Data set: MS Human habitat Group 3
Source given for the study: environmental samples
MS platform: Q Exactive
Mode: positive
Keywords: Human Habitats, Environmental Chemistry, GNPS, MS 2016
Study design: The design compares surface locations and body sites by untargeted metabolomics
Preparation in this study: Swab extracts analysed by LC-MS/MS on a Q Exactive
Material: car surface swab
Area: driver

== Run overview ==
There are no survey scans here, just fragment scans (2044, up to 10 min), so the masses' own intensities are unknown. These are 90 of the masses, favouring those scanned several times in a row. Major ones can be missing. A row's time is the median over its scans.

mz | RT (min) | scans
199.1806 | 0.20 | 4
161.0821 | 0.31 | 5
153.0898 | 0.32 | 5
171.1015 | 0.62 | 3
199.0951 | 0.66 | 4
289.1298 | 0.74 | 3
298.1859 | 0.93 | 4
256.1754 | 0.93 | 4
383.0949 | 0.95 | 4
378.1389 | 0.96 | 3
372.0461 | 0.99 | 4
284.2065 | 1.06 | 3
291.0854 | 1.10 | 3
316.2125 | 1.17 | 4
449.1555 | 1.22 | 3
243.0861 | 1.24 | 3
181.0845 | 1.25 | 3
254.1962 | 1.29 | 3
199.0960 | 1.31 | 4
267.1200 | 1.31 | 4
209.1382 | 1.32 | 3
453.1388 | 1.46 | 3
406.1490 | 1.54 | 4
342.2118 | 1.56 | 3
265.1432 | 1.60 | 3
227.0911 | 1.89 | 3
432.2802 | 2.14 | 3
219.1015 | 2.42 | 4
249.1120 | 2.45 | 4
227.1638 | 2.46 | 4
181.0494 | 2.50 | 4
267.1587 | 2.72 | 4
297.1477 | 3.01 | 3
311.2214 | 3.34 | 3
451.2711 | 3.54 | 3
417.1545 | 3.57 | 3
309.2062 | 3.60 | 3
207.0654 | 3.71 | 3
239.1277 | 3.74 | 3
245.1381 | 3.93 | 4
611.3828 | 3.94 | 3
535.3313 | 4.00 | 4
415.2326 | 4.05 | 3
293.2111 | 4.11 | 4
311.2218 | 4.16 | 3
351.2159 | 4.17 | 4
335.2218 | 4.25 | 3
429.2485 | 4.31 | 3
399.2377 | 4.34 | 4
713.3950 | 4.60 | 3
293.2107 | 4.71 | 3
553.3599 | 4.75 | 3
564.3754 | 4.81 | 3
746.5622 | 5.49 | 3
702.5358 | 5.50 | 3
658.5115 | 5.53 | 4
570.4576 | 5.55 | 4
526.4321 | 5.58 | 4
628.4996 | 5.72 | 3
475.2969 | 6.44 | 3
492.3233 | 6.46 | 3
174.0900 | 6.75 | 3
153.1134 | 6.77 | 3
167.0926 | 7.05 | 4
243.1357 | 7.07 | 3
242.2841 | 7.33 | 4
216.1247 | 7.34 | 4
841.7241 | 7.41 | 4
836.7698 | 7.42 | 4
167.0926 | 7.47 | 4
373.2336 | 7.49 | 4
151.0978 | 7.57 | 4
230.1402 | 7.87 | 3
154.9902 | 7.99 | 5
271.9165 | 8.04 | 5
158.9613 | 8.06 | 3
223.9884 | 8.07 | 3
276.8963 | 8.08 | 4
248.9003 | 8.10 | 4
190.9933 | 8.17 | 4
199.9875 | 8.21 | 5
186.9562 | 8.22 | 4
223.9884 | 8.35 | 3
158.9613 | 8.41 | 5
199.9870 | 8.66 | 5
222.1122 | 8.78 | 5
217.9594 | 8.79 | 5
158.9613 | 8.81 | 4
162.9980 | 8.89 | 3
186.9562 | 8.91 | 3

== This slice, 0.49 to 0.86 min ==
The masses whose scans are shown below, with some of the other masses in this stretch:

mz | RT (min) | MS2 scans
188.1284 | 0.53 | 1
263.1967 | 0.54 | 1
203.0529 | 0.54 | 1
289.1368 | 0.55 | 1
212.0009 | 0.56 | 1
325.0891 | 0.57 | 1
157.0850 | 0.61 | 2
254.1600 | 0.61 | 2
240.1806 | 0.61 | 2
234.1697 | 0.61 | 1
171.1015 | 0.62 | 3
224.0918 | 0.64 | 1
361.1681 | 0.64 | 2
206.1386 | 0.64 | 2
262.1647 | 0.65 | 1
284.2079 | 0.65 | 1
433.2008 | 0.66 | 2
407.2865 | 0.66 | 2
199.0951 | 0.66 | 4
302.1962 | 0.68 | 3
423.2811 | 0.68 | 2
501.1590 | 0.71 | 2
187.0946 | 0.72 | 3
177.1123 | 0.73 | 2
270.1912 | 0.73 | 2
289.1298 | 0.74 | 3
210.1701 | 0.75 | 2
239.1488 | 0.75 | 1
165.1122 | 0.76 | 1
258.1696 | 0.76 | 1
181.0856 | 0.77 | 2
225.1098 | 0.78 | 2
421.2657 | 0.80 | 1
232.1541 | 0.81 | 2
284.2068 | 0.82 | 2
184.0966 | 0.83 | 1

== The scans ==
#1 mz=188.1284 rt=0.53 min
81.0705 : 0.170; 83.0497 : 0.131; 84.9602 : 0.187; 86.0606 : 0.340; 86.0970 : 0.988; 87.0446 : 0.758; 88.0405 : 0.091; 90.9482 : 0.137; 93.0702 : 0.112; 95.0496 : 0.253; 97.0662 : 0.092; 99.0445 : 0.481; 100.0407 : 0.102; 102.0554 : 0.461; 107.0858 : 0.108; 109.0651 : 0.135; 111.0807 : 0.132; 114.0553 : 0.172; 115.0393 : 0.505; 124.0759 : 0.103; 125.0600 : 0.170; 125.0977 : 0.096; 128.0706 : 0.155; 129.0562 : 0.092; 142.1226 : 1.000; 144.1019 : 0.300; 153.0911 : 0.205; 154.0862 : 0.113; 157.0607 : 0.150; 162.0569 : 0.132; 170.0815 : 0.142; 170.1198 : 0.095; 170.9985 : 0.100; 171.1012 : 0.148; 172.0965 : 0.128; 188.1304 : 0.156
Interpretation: Ion C9H18NO3+, likely [M+H]+ of C9H17NO3; structure open. Estimated probability 0.81.

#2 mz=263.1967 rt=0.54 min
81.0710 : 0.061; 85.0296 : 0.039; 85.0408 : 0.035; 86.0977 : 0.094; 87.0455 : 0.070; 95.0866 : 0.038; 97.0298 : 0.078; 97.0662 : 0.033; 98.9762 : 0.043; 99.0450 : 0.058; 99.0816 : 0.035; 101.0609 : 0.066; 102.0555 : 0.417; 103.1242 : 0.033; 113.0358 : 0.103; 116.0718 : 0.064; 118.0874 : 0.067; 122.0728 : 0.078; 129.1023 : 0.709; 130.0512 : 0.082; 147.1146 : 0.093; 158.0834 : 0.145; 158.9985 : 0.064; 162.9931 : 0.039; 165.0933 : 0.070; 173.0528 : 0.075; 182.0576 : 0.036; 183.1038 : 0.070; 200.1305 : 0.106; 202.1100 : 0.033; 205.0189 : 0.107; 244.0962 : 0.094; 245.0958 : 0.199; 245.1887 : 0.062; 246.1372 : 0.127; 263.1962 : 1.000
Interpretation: Low-mass fragments fit 102.0555 C4H8NO2+. Tentative formulas, best first: C12H27N2O4+, score 0.14. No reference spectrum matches.

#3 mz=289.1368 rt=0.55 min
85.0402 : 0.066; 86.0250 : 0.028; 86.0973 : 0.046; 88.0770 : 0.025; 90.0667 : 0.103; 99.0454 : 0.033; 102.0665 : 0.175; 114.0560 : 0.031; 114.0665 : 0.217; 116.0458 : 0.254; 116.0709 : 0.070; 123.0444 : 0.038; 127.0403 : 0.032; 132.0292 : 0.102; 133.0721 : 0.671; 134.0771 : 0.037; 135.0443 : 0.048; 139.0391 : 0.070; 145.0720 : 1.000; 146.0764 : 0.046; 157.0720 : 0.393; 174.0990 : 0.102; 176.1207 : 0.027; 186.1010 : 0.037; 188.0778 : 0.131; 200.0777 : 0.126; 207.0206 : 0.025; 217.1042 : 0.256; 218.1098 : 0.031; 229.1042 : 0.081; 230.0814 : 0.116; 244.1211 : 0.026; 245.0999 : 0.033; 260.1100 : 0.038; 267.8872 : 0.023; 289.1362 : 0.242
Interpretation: The ion is C8H17N8O4+. Estimated probability 0.98.

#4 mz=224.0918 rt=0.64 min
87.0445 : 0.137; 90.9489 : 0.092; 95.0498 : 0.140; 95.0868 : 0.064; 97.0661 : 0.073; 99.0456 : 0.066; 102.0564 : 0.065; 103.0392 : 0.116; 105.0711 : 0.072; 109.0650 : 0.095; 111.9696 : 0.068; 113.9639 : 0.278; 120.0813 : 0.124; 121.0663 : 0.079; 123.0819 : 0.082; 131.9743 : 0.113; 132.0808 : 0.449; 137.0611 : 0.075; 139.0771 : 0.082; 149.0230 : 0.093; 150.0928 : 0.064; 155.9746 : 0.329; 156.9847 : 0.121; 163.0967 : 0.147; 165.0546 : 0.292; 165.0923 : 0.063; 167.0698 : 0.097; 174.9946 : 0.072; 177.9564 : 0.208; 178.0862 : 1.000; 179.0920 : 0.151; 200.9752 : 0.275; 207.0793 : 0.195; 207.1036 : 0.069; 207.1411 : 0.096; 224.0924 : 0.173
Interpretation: Ion C11H14NO4+, likely [M+H]+ of C11H13NO4; structure open. Estimated probability 0.96. Likely class: Carboxylic acids and derivatives.
Structure candidates for C11H13NO4 [M+H]+, most likely first: 2-(carboxymethylamino)-3-phenylpropanoic acid, O=C(O)CNC(Cc1ccccc1)C(=O)O: 11% | none of these: 89%

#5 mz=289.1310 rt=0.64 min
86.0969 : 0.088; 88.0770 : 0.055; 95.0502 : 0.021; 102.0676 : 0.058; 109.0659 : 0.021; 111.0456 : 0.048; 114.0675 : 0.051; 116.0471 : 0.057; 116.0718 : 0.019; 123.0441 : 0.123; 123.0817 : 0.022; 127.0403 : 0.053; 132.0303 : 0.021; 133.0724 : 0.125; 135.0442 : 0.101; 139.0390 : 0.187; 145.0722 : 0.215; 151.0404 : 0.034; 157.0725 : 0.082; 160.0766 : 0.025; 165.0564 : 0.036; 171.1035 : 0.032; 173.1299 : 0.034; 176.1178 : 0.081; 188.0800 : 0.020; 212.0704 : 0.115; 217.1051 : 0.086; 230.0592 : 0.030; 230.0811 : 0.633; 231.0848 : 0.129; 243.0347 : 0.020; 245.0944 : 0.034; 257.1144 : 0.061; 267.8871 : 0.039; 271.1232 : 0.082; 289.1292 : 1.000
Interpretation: Tentative composition C14H17N4O3+. A better scan would help confirm this. Estimated probability 0.74.

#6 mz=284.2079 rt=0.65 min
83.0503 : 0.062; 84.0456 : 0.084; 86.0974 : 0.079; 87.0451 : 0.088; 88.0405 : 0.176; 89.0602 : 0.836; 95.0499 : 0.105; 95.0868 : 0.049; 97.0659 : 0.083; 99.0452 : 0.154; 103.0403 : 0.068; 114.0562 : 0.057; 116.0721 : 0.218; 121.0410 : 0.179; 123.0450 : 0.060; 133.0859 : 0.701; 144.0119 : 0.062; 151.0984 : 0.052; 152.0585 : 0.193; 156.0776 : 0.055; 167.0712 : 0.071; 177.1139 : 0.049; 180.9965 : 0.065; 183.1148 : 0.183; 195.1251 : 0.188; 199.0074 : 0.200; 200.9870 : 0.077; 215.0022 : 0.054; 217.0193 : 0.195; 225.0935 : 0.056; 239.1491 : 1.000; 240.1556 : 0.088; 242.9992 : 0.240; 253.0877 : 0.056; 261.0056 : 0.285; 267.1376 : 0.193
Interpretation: Ion C12H30NO6+, likely [M+NH4]+ of C12H26O6; structure open. Estimated probability 0.85. Likely class: Organooxygen compounds. A better scan would help confirm this.
Structure candidates for C12H26O6 [M+NH4]+, most likely first: 3,6,9,12,15-Pentaoxaheptadecan-1-ol, CCOCCOCCOCCOCCOCCO: 44% | none of these: 56%

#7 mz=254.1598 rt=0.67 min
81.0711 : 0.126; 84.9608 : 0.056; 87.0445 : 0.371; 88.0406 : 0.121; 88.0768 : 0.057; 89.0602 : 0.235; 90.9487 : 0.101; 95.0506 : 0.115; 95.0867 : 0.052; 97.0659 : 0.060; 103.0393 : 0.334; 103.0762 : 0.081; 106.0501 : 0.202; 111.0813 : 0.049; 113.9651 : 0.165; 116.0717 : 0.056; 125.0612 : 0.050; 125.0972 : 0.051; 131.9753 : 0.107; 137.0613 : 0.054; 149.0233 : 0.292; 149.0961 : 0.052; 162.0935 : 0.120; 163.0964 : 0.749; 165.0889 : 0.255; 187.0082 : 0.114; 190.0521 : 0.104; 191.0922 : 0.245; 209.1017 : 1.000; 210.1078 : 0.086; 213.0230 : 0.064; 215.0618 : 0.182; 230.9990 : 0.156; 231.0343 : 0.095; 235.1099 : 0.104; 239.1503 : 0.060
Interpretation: The ion is C10H24NO6+. Estimated probability 0.94.

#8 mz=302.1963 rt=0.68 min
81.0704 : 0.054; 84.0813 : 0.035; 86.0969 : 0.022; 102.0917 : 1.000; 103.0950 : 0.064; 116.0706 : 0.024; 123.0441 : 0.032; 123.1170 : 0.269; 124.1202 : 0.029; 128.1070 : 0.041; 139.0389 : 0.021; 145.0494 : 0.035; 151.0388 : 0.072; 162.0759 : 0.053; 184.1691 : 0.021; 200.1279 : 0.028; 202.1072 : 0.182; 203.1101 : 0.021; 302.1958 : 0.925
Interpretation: Tentative composition C15H28NO5+. Estimated probability 0.66.
Structure candidates for C15H27NO5 [M+H]+, most likely first: CC1(C)CC(O)CC(C)(C)N1CCOC(=O)CCC(=O)O: 41% | CC1(C)CC(OC(=O)CCC(=O)O)CC(C)(C)N1CCO: 8% | none of these: 51%

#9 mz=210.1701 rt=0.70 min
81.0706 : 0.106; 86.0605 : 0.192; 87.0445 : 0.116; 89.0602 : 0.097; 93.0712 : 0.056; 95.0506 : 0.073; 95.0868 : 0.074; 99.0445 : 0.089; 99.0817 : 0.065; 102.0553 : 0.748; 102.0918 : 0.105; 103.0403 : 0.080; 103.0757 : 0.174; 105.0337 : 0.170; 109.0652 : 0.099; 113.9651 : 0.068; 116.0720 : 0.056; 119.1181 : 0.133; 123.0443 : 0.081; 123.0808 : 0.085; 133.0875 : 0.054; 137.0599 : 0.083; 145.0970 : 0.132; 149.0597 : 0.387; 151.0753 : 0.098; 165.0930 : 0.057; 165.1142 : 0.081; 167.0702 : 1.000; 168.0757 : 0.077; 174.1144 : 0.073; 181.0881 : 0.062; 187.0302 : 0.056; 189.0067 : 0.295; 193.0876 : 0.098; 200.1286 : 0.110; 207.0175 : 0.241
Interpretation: No formula scored well. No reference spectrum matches.

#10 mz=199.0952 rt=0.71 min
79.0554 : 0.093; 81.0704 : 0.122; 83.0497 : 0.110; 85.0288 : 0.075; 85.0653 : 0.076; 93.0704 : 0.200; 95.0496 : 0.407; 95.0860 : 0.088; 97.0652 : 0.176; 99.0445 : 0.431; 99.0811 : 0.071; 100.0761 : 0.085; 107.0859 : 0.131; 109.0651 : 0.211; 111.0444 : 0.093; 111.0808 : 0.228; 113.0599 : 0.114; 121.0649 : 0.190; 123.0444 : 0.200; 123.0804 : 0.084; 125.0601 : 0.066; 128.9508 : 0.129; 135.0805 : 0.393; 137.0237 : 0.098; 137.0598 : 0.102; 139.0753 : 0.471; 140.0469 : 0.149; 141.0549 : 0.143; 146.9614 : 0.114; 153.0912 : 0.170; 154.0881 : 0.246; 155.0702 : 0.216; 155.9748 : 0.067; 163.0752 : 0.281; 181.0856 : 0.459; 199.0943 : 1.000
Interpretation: Losses from the precursor: H2O to 181.0856, 2 H2O to 163.0752, C2H4O2 to 139.0753, CH2O2 + H2O to 135.0805. Low-mass fragments fit 111.0808 C7H11O+, 109.0651 C7H9O+, 99.0445 C5H7O2+, 95.0496 C6H7O+, 93.0704 C7H9+. No formula scored well. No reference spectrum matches.

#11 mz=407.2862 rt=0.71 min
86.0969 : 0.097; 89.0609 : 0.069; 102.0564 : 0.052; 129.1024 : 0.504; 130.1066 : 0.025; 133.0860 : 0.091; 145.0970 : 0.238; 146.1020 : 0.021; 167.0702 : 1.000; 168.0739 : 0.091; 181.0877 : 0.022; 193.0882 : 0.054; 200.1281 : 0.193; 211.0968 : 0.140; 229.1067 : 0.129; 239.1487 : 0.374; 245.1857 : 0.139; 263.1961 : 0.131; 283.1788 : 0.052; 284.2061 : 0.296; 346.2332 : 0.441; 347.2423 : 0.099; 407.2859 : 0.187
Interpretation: Low-mass fragments fit 145.0970 C6H13N2O2+, 129.1024 C6H13N2O+, 86.0969 C5H12N+. No formula scored well. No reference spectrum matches.

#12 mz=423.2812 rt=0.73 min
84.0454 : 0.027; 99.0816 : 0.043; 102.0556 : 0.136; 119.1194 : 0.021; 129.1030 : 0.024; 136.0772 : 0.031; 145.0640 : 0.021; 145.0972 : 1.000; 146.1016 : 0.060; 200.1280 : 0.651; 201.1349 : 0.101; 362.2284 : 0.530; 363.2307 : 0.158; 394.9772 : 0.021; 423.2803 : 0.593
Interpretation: Low-mass fragments fit 145.0972 C6H13N2O2+, 102.0556 C4H8NO2+. No formula scored well. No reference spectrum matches.

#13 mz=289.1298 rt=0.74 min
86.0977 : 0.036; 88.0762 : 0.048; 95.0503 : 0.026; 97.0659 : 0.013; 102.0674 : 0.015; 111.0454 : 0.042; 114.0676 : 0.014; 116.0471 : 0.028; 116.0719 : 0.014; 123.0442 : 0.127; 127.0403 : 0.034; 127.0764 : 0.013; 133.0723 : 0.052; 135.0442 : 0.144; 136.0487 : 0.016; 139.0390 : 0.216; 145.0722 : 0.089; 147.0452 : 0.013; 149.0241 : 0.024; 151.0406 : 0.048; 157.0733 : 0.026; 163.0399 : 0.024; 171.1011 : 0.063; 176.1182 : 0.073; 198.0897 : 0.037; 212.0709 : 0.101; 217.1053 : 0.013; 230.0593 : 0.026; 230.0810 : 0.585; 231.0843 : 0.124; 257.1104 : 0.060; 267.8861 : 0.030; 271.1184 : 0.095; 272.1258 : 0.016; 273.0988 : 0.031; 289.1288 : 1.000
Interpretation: Losses from the precursor: H2O to 271.1184. Ion C14H17N4O3+, likely [M+H]+ of C14H16N4O3; structure open. Estimated probability 0.75.

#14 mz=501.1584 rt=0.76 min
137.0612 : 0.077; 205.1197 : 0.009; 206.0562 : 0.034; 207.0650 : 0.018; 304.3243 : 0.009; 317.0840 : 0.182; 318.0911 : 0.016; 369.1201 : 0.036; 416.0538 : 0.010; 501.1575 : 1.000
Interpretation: Tentatively COc1cc(OC)c(OC2OC(COC3OCC(O)(CO)C3O)C(O)C(O)C2O)c(OC)c1 or a related isomer (C20H30O13, [M+Na]+). Estimated probability 0.51. Likely class: Organooxygen compounds.

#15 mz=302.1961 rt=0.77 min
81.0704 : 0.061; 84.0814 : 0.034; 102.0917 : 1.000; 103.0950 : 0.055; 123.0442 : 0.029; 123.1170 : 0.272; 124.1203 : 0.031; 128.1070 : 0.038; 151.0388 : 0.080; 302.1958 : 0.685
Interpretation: [M+H]+ of C15H27NO5; best candidate, uncertain: CC1(C)CC(OC(=O)CCC(=O)O)CC(C)(C)N1CCO. Estimated probability 0.65.
Structure candidates for C15H27NO5 [M+H]+, most likely first: CC1(C)CC(OC(=O)CCC(=O)O)CC(C)(C)N1CCO: 65% | CC1(C)CC(O)CC(C)(C)N1CCOC(=O)CCC(=O)O: 5% | CCON1C(C)(C)CC(OC(=O)CCC(=O)O)CC1(C)C: 4% | CC(O)N1C(C)(C)CC(OC(=O)CCC(=O)O)CC1(C)C: 3% | none of these: 23%

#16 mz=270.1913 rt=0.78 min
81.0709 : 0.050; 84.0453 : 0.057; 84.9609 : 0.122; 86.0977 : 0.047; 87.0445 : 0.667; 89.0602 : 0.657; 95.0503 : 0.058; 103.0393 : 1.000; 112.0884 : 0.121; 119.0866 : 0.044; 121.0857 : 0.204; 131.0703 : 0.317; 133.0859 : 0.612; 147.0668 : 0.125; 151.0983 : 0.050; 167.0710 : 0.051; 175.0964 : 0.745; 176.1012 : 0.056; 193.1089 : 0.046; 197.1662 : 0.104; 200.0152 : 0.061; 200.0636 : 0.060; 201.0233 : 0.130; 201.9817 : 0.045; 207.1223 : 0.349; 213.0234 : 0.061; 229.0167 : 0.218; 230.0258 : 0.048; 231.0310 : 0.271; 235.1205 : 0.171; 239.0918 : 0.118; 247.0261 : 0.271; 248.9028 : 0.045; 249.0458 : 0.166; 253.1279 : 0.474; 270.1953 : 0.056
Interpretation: Ion C11H28NO6+, likely [M+NH4]+ of C11H24O6; structure open. Estimated probability 0.78.

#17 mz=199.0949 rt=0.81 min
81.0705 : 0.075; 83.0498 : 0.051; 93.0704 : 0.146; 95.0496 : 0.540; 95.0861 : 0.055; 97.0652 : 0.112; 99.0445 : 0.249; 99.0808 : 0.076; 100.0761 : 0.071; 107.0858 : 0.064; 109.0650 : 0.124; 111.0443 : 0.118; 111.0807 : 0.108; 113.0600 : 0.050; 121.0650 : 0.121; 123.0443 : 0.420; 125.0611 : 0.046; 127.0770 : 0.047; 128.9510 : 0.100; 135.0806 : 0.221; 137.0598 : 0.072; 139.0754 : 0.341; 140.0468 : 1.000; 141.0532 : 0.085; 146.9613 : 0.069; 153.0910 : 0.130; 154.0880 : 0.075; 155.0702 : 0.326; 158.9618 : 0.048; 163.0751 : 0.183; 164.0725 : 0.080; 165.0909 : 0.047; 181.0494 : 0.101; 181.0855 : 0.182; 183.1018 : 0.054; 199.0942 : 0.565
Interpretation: Losses from the precursor: H2O to 181.0855, 2 H2O to 163.0751. Low-mass fragments fit 123.0443 C7H7O2+, 121.0650 C8H9O+, 111.0807 C7H11O+, 111.0443 C6H7O2+, 109.0650 C7H9O+. No formula scored well. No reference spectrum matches.

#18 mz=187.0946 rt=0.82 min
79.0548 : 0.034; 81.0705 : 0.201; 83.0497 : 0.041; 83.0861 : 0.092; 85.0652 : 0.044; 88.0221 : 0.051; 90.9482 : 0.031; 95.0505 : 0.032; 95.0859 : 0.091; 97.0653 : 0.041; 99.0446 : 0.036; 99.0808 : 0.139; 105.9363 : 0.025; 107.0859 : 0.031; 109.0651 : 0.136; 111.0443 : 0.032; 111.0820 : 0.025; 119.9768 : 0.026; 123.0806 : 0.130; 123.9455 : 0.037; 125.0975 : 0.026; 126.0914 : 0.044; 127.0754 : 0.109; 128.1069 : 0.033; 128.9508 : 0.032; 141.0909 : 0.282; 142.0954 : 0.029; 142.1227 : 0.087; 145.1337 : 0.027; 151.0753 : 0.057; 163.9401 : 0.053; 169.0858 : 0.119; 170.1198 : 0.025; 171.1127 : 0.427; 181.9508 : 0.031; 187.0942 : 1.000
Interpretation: Low-mass fragments fit 111.0443 C6H7O2+. No formula scored well. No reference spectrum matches.

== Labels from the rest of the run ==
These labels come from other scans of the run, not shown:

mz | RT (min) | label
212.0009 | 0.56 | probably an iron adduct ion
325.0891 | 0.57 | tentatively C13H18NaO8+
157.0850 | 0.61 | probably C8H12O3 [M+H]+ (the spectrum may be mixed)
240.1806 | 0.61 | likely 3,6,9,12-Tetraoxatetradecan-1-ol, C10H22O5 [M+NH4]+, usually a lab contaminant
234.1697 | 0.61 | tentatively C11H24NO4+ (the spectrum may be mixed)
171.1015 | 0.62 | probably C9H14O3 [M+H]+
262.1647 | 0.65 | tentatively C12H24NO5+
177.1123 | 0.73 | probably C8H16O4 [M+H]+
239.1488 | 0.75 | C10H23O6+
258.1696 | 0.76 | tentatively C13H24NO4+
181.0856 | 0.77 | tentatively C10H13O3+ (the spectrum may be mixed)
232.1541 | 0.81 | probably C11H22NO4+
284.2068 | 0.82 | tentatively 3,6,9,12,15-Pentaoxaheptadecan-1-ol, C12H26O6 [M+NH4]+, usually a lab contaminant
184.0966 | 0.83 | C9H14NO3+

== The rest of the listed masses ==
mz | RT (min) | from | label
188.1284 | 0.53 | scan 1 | probably C9H17NO3 [M+H]+
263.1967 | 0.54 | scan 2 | unassigned
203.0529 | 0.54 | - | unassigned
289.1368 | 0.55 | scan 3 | C8H17N8O4+
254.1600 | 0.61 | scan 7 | C10H24NO6+
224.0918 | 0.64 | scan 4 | probably C11H13NO4 [M+H]+
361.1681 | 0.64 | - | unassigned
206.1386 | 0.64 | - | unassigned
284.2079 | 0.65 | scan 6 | probably C12H26O6 [M+NH4]+
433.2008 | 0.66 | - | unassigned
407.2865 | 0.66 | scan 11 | unassigned
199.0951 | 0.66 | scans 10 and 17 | unassigned
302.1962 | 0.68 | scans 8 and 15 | tentatively CC1(C)CC(OC(=O)CCC(=O)O)CC(C)(C)N1CCO, C15H27NO5 [M+H]+, usually a lab contaminant
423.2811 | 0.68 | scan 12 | unassigned
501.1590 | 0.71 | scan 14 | tentatively COc1cc(OC)c(OC2OC(COC3OCC(O)(CO)C3O)C(O)C(O)C2O)c(OC)c1 or an isomer, C20H30O13 [M+Na]+
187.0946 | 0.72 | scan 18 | unassigned
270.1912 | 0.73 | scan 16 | probably C11H24O6 [M+NH4]+
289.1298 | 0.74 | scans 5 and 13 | probably C14H16N4O3 [M+H]+
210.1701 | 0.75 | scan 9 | unassigned
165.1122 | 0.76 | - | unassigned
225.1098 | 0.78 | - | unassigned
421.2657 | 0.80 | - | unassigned